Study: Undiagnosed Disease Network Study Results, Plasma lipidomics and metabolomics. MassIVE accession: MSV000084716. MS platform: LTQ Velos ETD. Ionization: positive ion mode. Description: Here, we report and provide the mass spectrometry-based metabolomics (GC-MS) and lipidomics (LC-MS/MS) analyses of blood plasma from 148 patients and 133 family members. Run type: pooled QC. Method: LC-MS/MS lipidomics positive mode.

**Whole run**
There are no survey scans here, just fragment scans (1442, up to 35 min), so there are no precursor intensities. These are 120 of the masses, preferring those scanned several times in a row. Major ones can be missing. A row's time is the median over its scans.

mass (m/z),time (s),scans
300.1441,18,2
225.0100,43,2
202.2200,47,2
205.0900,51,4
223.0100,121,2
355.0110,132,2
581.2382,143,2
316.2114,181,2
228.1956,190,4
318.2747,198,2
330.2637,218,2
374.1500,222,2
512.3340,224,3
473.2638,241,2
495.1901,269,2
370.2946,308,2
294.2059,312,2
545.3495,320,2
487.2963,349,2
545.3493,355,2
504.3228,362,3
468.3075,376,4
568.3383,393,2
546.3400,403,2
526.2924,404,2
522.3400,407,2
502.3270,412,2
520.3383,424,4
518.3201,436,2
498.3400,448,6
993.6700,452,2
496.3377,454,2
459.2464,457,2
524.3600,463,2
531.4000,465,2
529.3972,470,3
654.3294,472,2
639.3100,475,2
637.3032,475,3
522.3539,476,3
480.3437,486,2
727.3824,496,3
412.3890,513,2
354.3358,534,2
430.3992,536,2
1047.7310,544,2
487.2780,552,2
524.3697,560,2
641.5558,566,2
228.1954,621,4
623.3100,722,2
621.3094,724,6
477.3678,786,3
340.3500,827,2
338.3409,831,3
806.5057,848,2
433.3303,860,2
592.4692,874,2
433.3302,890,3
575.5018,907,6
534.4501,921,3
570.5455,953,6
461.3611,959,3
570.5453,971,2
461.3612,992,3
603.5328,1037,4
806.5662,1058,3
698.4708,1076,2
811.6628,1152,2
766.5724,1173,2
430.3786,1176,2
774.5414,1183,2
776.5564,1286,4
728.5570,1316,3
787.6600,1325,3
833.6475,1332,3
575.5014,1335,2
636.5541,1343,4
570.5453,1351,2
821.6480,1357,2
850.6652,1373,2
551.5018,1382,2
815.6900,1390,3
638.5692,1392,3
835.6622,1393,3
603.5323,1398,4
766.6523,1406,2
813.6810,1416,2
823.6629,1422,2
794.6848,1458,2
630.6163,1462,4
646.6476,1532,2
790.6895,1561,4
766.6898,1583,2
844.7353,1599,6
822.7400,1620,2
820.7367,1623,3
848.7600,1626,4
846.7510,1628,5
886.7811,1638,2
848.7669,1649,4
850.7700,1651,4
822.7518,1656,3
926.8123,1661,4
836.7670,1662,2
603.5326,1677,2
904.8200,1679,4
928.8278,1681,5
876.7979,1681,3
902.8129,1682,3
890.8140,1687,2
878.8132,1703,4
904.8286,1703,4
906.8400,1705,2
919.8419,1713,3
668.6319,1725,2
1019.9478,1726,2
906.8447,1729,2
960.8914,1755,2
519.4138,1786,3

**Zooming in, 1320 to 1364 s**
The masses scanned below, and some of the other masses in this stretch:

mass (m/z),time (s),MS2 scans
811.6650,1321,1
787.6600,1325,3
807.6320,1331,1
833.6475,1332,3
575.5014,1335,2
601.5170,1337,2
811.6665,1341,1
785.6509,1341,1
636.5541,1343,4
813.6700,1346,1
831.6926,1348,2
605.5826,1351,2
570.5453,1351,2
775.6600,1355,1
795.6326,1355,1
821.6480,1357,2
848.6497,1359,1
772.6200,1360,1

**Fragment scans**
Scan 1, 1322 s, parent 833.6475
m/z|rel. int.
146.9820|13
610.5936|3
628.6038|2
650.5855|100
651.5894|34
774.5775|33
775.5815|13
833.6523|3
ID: C47H91N2NaO6P+; most likely C47H91N2O6P as [M+Na]+. No structure assigned.
Assigned peaks: m/z 146.9820 C2H5NaO4P+ | m/z 774.5775 C44H82NNaO6P+ (loss of C3H9N) | m/z 833.6523 C47H91N2NaO6P+ (precursor)

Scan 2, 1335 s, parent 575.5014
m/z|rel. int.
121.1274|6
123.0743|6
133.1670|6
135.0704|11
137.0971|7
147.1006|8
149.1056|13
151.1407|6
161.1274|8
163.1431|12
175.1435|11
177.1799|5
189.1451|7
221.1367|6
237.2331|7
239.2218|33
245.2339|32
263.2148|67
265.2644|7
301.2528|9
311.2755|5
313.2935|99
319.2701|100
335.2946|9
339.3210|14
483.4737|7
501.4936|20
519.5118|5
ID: The ion is C37H67O4+. This scan alone may not settle the call. Much of the strong signal is not assigned to this ion.

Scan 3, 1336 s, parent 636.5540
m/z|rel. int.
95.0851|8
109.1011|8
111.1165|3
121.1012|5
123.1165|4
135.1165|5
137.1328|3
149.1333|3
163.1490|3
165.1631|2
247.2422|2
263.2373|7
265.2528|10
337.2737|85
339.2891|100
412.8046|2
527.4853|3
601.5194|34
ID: Lipid: DG 18:1_18:2 (C39H70O5, [M+NH4]+).
Assigned peaks: m/z 95.0851 C7H11+ | m/z 109.1011 C8H13+ | m/z 121.1012 C9H13+ | m/z 123.1165 C9H15+ | m/z 135.1165 C10H15+ | m/z 263.2373 C18H31O+ | m/z 265.2528 C18H33O+ | m/z 337.2737 C21H37O3+ | m/z 339.2891 C21H39O3+ | m/z 601.5194 C39H69O4+ (loss of H2O + NH3)

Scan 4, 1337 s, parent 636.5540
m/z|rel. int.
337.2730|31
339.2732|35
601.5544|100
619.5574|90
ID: The ion is C39H74NO5+. This scan alone may not settle the call. Much of the strong signal is not assigned to this ion.

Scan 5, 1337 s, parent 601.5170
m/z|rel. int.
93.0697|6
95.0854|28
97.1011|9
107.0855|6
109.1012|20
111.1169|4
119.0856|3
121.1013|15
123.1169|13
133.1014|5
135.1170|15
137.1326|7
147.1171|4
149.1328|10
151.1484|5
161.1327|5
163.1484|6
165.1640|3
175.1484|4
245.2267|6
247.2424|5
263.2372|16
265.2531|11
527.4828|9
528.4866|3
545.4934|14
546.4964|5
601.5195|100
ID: C39H69O4+; most likely C39H70O5 as [M+H-H2O]+. No structure assigned.
Assigned peaks: m/z 93.0697 C7H9+ | m/z 95.0854 C7H11+ | m/z 97.1011 C7H13+ | m/z 107.0855 C8H11+ | m/z 109.1012 C8H13+ | m/z 111.1169 C8H15+ | m/z 119.0856 C9H11+ | m/z 121.1013 C9H13+ | m/z 123.1169 C9H15+ | m/z 133.1014 C10H13+ | m/z 135.1170 C10H15+ | m/z 137.1326 C10H17+ | m/z 147.1171 C11H15+ | m/z 149.1328 C11H17+ | m/z 151.1484 C11H19+ | m/z 161.1327 C12H17+ | m/z 163.1484 C12H19+ | m/z 165.1640 C12H21+ | m/z 175.1484 C13H19+ | m/z 245.2267 C18H29+ | m/z 247.2424 C18H31+ | m/z 263.2372 C18H31O+ | m/z 265.2531 C18H33O+ | m/z 527.4828 C36H63O2+ (loss of C3H6O2) | m/z 545.4934 C36H65O3+ (loss of C3H4O) | m/z 601.5195 C39H69O4+ (precursor)

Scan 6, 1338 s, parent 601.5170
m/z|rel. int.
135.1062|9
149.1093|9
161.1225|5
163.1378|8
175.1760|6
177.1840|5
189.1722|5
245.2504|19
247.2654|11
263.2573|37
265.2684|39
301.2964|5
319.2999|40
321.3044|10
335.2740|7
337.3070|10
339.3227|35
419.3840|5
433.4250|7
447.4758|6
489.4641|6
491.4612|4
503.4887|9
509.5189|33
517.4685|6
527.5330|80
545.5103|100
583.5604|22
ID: Best ion formula, uncertain: C39H69O4+. Much of the strong signal is not assigned to this ion.

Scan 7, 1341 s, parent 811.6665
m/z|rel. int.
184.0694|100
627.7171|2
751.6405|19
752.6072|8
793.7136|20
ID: The ion is C47H92N2O6P+.

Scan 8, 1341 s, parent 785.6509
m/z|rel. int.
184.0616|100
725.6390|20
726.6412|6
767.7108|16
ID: Probably SM 40:2;O2, C45H89N2O6P, as [M+H]+.

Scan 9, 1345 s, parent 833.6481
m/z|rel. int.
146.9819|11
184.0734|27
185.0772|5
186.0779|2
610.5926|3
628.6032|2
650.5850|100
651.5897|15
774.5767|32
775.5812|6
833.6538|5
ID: C47H91N2NaO6P+; most likely C47H91N2O6P as [M+Na]+. No structure assigned.
Assigned peaks: m/z 146.9819 C2H5NaO4P+ | m/z 774.5767 C44H82NNaO6P+ (loss of C3H9N) | m/z 833.6538 C47H91N2NaO6P+ (precursor)

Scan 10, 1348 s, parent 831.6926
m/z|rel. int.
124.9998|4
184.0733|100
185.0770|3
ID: C47H96N2O7P+; most likely C47H95N2O7P as [M+H]+. No structure assigned.
Assigned peaks: m/z 184.0733 C5H15NO4P+

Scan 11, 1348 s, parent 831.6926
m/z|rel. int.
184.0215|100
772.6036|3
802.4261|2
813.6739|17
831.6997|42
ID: Best ion formula, uncertain: C47H96N2O7P+. This scan alone may not settle the call.

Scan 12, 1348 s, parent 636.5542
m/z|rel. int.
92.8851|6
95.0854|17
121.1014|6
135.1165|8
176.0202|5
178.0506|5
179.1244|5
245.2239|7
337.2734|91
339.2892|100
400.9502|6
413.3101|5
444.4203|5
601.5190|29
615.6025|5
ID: Lipid: DG 18:1_18:2 (C39H70O5, [M+NH4]+).
Assigned peaks: m/z 95.0854 C7H11+ | m/z 121.1014 C9H13+ | m/z 135.1165 C10H15+ | m/z 178.0506 C9H8NO3+ | m/z 337.2734 C21H37O3+ | m/z 339.2892 C21H39O3+ | m/z 444.4203 C30H54NO+ (loss of C9H20O4) | m/z 601.5190 C39H69O4+ (loss of H2O + NH3)

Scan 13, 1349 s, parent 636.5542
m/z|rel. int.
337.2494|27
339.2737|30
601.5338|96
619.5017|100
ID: Likely inorganic or metal-containing ion.

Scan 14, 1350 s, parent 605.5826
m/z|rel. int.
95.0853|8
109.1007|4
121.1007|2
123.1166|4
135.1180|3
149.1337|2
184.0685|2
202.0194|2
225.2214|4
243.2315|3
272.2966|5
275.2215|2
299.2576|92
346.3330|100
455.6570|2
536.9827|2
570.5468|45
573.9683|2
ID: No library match. Formula: undetermined. Losses from the precursor: H2O + NH3 to 570.5468. Fragments with one fitting formula: 95.0853 C7H11+.

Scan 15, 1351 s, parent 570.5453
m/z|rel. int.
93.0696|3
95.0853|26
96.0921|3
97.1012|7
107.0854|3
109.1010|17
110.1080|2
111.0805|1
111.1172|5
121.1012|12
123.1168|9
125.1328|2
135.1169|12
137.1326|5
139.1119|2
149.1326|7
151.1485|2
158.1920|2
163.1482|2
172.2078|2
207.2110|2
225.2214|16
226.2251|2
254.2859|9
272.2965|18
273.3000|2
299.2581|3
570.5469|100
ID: Best ion formula, uncertain: C35H72NO4+. This scan alone may not settle the call.
Assigned peaks: m/z 93.0696 C7H9+ | m/z 95.0853 C7H11+ | m/z 97.1012 C7H13+ | m/z 107.0854 C8H11+ | m/z 109.1010 C8H13+ | m/z 111.0805 C7H11O+ | m/z 111.1172 C8H15+ | m/z 121.1012 C9H13+ | m/z 123.1168 C9H15+ | m/z 125.1328 C9H17+ | m/z 135.1169 C10H15+ | m/z 137.1326 C10H17+ | m/z 139.1119 C9H15O+ | m/z 149.1326 C11H17+ | m/z 151.1485 C11H19+ | m/z 163.1482 C12H19+ | m/z 207.2110 C15H27+ | m/z 225.2214 C15H29O+ | m/z 299.2581 C18H35O3+ | m/z 570.5469 C35H72NO4+ (precursor)

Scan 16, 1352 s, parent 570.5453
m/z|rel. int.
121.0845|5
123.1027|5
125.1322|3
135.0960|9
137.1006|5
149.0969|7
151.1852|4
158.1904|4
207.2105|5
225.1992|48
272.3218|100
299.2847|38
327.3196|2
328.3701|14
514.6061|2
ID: Best ion formula, uncertain: C35H72NO4+. This scan alone may not settle the call.

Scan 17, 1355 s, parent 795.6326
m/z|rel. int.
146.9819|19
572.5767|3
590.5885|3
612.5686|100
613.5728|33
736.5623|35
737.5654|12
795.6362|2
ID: C44H89N2NaO6P+; most likely C44H89N2O6P as [M+Na]+. No structure assigned. Likely class: Sphingolipids.
Assigned peaks: m/z 146.9819 C2H5NaO4P+ | m/z 736.5623 C41H80NNaO6P+ (loss of C3H9N) | m/z 795.6362 C44H89N2NaO6P+ (precursor)

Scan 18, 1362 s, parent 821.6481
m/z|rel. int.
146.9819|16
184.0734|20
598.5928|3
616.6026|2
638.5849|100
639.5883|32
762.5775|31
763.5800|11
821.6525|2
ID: C46H91N2NaO6P+; most likely C46H91N2O6P as [M+Na]+. No structure assigned.
Assigned peaks: m/z 146.9819 C2H5NaO4P+ | m/z 762.5775 C43H82NNaO6P+ (loss of C3H9N) | m/z 821.6525 C46H91N2NaO6P+ (precursor)

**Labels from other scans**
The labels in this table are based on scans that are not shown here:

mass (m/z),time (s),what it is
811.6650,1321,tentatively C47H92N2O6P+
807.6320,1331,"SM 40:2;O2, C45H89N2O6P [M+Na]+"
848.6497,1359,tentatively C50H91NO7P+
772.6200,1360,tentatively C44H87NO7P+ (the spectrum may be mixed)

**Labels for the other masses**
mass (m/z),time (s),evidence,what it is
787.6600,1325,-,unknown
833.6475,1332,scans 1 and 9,probably C47H91N2O6P [M+Na]+
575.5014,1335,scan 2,probably C37H67O4+ (the spectrum may be mixed)
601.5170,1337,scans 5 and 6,probably C39H70O5 [M+H-H2O]+
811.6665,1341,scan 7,probably C47H92N2O6P+
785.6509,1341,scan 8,"likely SM 40:2;O2, C45H89N2O6P [M+H]+"
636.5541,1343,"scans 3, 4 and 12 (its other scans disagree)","DG 18:1_18:2, C39H70O5 [M+NH4]+"
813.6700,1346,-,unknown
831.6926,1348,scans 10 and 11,probably C47H95N2O7P [M+H]+
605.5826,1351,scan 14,unknown
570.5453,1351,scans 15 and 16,tentatively C35H72NO4+
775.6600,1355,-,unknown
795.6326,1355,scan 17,probably C44H89N2O6P [M+Na]+
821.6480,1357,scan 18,probably C46H91N2O6P [M+Na]+